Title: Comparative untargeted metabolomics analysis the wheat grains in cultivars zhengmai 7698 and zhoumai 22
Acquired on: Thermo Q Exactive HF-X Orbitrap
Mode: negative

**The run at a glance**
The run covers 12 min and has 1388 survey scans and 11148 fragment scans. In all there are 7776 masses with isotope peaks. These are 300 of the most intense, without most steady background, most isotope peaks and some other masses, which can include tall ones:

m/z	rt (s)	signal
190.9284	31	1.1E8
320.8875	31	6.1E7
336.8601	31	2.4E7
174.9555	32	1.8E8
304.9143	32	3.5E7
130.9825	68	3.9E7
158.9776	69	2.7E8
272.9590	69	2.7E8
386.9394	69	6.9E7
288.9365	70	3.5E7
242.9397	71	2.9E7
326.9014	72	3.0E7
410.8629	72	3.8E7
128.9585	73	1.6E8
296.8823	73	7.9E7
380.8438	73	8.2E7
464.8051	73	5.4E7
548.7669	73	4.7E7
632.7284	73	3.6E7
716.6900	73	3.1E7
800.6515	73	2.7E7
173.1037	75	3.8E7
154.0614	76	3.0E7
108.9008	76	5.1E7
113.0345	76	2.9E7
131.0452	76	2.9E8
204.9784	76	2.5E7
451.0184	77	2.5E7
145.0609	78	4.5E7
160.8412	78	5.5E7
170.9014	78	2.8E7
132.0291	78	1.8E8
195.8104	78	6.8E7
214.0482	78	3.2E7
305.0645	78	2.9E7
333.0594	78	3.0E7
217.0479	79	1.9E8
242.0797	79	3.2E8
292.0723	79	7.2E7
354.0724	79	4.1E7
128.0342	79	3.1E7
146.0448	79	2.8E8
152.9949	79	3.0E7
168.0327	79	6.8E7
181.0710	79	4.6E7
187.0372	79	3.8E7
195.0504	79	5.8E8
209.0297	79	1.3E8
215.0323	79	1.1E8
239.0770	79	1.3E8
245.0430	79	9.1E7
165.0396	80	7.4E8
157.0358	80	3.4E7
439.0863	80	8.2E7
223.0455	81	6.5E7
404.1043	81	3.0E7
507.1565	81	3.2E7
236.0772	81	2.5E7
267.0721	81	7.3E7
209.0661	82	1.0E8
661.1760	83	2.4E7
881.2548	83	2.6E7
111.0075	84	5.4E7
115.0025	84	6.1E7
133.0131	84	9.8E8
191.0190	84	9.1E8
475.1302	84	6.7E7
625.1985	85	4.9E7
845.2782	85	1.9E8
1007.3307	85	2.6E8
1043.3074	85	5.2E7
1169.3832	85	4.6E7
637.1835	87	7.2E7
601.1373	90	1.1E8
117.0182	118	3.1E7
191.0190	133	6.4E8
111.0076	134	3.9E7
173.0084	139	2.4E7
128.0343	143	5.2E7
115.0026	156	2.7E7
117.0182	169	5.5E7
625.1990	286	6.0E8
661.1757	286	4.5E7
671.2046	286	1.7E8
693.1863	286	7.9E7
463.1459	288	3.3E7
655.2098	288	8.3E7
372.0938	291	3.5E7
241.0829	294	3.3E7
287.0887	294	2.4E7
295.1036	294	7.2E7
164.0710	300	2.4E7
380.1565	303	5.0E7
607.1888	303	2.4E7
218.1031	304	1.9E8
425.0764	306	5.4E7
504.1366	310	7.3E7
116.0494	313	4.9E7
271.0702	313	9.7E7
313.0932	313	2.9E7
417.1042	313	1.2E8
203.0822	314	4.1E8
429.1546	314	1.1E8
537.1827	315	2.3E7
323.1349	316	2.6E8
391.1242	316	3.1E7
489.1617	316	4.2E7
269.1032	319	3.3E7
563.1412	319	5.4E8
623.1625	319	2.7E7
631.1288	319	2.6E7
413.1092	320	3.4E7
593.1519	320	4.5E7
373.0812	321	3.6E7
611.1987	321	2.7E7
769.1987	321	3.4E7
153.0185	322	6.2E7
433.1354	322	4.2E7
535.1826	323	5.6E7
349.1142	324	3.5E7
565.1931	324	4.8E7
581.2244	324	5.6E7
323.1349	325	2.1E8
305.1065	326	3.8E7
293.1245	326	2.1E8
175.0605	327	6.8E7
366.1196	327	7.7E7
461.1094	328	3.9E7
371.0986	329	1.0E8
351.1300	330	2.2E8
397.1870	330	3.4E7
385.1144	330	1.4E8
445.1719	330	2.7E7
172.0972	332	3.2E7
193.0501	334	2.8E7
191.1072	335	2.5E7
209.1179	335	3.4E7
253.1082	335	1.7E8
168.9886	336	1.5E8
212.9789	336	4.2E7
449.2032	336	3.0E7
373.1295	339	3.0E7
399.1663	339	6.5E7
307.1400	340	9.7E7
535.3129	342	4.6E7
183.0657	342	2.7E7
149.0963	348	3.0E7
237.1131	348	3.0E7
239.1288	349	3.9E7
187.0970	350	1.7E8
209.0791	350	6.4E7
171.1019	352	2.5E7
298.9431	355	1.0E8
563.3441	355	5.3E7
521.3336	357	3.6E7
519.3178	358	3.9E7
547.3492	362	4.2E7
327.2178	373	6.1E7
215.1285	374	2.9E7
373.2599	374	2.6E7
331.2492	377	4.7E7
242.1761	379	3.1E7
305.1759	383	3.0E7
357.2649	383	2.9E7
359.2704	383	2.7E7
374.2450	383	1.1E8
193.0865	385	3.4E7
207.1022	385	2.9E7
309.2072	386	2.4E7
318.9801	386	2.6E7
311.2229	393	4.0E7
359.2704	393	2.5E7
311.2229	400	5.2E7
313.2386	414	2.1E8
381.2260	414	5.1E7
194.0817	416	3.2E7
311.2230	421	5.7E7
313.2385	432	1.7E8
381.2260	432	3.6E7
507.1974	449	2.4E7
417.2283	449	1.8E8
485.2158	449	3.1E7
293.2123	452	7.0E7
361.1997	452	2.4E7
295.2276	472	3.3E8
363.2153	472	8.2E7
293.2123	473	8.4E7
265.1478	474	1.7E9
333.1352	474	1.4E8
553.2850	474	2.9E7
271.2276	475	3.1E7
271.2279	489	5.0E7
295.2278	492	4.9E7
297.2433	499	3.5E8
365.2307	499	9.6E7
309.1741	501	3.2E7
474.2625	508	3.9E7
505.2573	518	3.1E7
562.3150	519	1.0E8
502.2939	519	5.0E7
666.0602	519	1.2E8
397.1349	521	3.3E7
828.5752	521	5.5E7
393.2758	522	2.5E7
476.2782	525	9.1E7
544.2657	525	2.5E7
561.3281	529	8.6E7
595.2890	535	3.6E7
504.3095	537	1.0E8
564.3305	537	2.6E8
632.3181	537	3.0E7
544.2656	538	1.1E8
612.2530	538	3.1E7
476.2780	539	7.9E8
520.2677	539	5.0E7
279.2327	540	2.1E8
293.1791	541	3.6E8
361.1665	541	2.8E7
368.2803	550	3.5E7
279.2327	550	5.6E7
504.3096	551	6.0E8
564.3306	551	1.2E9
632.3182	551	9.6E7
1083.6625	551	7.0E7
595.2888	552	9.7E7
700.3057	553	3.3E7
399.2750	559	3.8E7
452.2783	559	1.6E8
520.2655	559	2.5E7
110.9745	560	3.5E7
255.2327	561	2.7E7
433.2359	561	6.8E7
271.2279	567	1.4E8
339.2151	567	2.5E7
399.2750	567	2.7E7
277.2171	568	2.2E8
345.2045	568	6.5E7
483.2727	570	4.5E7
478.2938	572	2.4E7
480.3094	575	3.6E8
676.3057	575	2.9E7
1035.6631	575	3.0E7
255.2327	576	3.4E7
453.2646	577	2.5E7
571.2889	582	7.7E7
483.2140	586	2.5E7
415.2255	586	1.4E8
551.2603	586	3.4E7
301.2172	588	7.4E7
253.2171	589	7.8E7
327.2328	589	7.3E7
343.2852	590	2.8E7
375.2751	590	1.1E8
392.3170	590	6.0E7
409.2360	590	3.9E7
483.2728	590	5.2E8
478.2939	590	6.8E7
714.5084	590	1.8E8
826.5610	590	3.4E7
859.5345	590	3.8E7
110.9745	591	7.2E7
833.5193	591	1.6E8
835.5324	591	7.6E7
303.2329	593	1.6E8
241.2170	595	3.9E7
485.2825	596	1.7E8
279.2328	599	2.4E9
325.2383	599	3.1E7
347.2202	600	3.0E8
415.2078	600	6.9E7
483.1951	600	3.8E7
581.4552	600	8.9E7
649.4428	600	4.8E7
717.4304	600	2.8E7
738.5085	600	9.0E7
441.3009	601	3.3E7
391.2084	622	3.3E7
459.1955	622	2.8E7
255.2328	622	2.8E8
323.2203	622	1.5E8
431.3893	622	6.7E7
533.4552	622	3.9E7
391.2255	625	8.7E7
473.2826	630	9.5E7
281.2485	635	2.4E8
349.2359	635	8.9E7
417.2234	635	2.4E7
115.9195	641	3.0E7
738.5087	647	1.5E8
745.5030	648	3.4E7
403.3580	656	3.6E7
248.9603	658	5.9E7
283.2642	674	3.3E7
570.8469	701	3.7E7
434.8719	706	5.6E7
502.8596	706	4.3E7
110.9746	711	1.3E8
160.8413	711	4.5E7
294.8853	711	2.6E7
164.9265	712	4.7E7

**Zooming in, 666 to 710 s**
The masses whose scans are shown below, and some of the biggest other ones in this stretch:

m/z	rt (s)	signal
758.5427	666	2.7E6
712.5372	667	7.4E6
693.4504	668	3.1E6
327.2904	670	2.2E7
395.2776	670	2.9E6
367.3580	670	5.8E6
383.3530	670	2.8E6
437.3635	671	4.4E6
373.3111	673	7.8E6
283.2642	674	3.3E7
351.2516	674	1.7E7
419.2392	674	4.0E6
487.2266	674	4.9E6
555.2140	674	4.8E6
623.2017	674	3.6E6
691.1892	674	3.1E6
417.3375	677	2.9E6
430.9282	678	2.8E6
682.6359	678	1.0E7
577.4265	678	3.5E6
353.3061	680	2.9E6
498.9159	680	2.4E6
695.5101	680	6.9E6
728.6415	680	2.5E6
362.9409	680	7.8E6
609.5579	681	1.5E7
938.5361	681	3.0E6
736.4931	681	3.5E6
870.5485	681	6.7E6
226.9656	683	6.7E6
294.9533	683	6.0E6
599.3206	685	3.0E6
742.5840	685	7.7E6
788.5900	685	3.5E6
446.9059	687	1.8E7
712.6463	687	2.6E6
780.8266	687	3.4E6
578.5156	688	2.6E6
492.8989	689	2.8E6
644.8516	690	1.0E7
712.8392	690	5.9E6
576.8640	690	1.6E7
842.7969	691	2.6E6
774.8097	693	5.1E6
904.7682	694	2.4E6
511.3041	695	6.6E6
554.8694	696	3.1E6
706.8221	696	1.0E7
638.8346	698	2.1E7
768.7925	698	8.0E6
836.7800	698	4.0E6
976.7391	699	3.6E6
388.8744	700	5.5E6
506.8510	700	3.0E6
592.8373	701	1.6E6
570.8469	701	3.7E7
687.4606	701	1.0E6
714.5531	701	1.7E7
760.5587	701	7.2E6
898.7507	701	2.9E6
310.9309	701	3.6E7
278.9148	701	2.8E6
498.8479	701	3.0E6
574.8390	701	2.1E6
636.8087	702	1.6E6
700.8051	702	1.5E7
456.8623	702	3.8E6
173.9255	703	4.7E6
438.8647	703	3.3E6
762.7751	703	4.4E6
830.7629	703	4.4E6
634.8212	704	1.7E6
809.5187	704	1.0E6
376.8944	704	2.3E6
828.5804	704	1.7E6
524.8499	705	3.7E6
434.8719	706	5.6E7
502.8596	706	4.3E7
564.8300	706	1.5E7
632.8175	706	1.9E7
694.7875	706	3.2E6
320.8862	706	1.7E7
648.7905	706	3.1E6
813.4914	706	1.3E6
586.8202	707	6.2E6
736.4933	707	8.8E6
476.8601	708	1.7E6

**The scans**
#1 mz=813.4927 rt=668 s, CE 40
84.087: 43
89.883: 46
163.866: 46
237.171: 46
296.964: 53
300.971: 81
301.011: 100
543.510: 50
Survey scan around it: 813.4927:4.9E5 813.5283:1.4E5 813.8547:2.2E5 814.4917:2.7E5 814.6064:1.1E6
Ion formula probably C43H74O12P-. Another ion of the same compound would help confirm this.

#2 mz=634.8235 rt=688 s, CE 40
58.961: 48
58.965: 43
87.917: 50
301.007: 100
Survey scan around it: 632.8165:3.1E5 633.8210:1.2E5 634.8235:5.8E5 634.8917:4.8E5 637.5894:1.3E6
Reads as inorganic or metal-containing ion.

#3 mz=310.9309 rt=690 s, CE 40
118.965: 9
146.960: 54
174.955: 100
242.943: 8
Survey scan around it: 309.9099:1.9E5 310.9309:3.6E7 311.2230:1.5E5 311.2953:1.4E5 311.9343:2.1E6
Reads as inorganic or metal-containing ion.

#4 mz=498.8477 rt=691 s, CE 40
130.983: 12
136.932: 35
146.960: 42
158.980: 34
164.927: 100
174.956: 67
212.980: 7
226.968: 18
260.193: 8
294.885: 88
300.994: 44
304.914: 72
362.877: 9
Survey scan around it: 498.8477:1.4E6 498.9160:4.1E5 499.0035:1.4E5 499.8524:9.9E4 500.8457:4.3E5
Reads as inorganic or metal-containing ion.

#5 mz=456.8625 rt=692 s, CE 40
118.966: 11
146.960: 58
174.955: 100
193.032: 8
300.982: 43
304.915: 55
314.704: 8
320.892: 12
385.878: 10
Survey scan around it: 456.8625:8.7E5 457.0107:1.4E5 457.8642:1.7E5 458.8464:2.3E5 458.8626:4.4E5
Reads as inorganic or metal-containing ion.

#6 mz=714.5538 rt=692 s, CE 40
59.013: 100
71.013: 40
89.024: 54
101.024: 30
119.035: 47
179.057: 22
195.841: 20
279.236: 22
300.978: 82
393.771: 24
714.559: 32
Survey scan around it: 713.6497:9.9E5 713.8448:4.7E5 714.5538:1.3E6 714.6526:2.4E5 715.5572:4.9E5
Likely the lipid HexCer 34:1;O3 (C40H77NO9, [M-H]-).
Annotated peaks: 59.013 = C2H3O2-; 71.013 = C3H3O2-; 89.024 = C3H5O3-; 101.024 = C4H5O3-; 119.035 = C4H7O4-; 179.057 = C9H9NO3-•

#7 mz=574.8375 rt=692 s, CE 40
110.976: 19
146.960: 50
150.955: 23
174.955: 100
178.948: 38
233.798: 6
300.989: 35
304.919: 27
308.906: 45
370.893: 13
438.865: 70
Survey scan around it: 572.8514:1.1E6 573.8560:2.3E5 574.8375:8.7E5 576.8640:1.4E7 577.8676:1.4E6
Reads as inorganic or metal-containing ion.

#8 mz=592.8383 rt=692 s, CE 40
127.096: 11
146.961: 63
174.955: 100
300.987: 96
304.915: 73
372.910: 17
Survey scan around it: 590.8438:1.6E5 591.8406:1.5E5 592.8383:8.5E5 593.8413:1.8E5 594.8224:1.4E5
Reads as inorganic or metal-containing ion.

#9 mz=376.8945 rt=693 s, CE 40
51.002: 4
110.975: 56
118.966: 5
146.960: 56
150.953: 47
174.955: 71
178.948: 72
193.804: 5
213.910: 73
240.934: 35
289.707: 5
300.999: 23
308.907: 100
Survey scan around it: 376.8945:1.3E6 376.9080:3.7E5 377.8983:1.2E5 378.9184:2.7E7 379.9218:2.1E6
Reads as inorganic or metal-containing ion.

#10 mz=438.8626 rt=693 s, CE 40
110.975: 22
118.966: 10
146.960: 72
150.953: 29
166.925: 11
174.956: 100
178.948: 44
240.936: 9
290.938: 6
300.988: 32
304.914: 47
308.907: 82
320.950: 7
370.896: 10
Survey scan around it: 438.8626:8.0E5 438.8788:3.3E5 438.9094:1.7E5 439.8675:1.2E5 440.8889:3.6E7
Reads as inorganic or metal-containing ion.

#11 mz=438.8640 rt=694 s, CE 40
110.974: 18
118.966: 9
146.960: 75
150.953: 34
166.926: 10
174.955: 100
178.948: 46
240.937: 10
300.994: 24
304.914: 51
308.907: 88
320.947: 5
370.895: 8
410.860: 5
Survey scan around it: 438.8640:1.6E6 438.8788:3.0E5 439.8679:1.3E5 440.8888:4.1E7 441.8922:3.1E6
Reads as inorganic or metal-containing ion.

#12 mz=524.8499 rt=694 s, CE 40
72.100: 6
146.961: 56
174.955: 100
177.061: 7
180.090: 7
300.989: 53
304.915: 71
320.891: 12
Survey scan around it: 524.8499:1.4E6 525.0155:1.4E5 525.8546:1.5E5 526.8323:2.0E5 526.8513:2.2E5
Reads as inorganic or metal-containing ion.

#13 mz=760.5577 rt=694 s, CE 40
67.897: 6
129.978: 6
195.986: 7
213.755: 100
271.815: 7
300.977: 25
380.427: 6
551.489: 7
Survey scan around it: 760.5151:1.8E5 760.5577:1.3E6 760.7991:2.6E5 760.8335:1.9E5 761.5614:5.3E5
Comes out with scan 6, and together they fit one molecule, C40H77NO9, as [M-H]- there and [M+HCOO]- here. That would make the ion C41H78NO11-.

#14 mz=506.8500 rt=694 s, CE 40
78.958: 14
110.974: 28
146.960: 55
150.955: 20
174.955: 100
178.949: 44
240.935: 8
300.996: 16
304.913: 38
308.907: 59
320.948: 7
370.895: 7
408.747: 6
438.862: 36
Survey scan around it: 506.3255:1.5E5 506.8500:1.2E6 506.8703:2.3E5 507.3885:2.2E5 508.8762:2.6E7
Reads as inorganic or metal-containing ion.

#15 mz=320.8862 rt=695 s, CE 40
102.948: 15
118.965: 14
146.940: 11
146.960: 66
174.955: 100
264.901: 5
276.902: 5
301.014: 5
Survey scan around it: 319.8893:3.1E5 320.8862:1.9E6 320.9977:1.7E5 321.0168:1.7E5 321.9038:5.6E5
Reads as inorganic or metal-containing ion.

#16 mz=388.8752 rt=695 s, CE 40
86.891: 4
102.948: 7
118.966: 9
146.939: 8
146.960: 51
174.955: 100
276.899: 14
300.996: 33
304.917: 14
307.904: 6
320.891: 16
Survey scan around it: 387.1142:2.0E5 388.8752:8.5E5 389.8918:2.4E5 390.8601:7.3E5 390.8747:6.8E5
Reads as inorganic or metal-containing ion.

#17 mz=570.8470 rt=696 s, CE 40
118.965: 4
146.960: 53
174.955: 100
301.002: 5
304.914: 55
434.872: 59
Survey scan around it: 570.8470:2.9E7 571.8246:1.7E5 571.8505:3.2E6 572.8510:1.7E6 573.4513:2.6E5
Reads as inorganic or metal-containing ion.

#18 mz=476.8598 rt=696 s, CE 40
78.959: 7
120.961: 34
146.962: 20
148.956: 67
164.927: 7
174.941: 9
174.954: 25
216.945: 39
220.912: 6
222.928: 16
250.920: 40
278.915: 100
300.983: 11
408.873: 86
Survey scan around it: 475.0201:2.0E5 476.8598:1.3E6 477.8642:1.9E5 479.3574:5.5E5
Reads as inorganic or metal-containing ion.

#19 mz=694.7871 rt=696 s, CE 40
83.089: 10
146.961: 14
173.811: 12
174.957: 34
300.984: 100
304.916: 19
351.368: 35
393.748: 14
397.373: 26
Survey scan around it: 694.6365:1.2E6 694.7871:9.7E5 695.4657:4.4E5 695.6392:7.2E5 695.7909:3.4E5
Reads as inorganic or metal-containing ion. The spectrum may be mixed.

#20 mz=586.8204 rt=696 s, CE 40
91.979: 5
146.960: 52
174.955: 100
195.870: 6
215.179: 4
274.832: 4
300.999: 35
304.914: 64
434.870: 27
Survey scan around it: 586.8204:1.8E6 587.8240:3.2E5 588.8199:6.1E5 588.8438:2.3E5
Reads as inorganic or metal-containing ion.

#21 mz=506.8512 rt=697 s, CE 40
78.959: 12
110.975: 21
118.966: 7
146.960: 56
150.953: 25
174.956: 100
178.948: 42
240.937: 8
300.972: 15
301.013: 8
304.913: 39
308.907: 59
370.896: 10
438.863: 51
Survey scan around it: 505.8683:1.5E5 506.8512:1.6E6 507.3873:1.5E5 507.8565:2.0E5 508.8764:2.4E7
Reads as inorganic or metal-containing ion.

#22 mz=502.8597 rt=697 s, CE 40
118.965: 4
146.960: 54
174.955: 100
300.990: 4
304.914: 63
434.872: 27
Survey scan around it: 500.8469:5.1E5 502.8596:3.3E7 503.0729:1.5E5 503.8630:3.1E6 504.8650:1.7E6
Reads as inorganic or metal-containing ion.

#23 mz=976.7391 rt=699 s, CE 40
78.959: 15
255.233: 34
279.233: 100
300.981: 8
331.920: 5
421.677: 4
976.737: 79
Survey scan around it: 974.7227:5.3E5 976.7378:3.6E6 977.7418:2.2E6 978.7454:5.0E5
Ion formula probably C57H103NO9P-.

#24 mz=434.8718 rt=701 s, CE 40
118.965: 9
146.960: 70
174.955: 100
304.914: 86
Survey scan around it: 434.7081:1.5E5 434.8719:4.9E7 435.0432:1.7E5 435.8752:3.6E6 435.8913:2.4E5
Reads as inorganic or metal-containing ion.

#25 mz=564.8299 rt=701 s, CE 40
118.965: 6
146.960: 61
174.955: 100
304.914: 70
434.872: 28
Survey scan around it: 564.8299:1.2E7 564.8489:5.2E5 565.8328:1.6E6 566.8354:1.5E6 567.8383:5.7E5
Reads as inorganic or metal-containing ion.

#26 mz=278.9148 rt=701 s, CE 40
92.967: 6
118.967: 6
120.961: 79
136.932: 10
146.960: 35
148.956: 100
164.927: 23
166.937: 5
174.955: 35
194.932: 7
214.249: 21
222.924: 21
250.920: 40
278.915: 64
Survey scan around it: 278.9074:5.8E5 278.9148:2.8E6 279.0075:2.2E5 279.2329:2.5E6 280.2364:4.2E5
Reads as inorganic or metal-containing ion. The spectrum may be mixed.

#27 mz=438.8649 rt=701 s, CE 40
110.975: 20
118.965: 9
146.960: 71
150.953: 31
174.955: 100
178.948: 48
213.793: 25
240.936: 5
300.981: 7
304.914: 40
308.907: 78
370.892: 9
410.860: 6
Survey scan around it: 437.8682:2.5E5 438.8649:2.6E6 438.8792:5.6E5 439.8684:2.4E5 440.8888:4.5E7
Reads as inorganic or metal-containing ion.

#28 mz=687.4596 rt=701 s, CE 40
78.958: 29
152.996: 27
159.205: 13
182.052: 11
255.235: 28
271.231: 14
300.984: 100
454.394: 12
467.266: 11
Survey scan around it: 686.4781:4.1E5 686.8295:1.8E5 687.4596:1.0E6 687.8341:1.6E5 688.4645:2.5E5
Ion formula probably C37H68O9P-. This scan alone may not settle the call.

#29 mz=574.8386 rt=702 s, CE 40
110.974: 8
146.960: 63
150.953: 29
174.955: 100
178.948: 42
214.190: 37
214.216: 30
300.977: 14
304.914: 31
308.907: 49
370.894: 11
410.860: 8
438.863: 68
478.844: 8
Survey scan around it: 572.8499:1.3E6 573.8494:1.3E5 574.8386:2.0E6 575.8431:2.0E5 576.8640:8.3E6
Reads as inorganic or metal-containing ion.

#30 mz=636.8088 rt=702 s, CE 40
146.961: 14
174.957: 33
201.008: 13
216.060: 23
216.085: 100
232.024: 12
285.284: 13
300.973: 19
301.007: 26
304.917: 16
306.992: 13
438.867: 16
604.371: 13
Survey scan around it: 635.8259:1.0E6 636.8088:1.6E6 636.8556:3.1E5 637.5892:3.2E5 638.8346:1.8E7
Reads as inorganic or metal-containing ion. This scan alone may not settle the call.

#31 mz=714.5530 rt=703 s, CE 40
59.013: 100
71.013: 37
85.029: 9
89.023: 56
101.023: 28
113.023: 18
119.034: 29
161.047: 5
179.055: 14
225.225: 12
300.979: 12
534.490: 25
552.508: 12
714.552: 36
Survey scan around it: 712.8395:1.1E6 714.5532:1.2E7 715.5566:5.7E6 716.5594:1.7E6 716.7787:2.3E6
Ion C40H76NO9-, likely [M-H]- of C40H77NO9; structure open.
Annotated peaks: 59.013 = C2H3O2-; 71.013 = C3H3O2-; 85.029 = C4H5O2-; 89.023 = C3H5O3-; 101.023 = C4H5O3-; 113.023 = C5H5O3-; 119.034 = C4H7O4-; 179.055 = C6H11O6-; 714.552 = C40H76NO9- precursor

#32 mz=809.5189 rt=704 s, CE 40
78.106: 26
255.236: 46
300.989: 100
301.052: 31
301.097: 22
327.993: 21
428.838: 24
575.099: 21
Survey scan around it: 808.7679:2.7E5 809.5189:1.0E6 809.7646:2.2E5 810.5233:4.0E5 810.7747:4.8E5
Ion formula probably C41H78O13P-.

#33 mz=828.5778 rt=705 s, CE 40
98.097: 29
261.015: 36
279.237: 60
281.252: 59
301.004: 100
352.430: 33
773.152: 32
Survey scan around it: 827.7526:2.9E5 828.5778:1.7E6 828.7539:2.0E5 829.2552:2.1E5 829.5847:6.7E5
Ion formula probably C45H83NO10P-. Much of the strong signal is not assigned to this ion.

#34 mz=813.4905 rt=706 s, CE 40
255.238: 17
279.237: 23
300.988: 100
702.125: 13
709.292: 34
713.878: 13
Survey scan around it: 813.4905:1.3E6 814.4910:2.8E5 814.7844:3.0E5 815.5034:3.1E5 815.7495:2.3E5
Ion formula probably C41H75NaO12P-. Another ion of the same compound would help confirm this.

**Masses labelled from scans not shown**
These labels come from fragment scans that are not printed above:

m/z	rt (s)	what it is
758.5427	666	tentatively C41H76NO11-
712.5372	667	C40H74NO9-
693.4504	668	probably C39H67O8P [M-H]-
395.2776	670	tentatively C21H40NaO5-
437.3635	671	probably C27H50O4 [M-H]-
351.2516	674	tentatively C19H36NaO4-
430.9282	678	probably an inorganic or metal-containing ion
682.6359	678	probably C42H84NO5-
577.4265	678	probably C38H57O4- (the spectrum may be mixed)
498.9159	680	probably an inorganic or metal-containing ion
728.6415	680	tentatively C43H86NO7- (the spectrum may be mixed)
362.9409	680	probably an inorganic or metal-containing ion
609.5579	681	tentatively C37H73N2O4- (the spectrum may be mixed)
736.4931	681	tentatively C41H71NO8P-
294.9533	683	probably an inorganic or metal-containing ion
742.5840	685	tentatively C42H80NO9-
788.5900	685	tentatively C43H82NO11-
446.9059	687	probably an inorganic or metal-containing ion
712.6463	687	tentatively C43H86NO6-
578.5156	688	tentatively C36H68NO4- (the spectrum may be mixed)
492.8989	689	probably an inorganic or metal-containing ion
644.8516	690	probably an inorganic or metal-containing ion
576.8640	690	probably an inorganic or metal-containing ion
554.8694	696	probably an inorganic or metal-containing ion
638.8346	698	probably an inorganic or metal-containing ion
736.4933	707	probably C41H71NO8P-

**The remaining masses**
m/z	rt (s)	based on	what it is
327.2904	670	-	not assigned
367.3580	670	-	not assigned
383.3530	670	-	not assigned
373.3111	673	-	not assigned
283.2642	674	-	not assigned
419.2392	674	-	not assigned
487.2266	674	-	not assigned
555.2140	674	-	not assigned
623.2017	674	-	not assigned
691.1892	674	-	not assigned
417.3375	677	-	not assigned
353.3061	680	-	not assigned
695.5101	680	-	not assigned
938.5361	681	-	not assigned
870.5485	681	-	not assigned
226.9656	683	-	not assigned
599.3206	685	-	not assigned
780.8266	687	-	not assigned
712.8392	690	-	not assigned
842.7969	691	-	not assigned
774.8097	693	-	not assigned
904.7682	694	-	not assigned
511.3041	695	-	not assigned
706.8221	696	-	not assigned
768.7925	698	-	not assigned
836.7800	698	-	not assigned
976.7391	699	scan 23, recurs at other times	tentatively C57H103NO9P- (perhaps background, or a peak's tail)
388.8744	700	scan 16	probably an inorganic or metal-containing ion
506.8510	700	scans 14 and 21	probably an inorganic or metal-containing ion
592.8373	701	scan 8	probably an inorganic or metal-containing ion
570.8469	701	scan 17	probably an inorganic or metal-containing ion
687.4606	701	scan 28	tentatively C37H68O9P-
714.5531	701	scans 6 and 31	likely HexCer 34:1;O3, C40H77NO9 [M-H]-
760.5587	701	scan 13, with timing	probably [M+HCOO]- of the molecule that gives 714.5531 (likely HexCer 34:1;O3)
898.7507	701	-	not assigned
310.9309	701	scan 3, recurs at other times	probably an inorganic or metal-containing ion (perhaps background, or a peak's tail)
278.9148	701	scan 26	probably an inorganic or metal-containing ion
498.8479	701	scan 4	probably an inorganic or metal-containing ion
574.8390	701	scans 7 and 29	probably an inorganic or metal-containing ion
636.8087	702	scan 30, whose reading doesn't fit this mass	not assigned
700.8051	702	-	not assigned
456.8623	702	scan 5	probably an inorganic or metal-containing ion
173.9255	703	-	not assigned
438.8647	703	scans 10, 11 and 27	probably an inorganic or metal-containing ion
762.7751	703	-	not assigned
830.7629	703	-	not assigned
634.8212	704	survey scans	probably an isotope peak of 632.8175
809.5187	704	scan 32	tentatively C41H78O13P-
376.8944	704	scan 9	probably an inorganic or metal-containing ion
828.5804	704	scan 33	tentatively C45H83NO10P- (the spectrum may be mixed)
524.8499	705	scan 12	probably an inorganic or metal-containing ion
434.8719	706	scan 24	probably an inorganic or metal-containing ion
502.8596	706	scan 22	probably an inorganic or metal-containing ion
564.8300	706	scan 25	probably an inorganic or metal-containing ion
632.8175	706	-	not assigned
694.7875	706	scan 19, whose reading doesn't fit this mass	not assigned
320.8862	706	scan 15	probably an inorganic or metal-containing ion
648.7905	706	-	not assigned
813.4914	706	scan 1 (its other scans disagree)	tentatively C43H74O12P-
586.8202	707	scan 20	probably an inorganic or metal-containing ion
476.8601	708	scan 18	probably an inorganic or metal-containing ion

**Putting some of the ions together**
- At 701 s, 2 masses probably come from one molecule, likely HexCer 34:1;O3 (C40H77NO9): 714.5531 [M-H]- and 760.5587 [M+HCOO]-.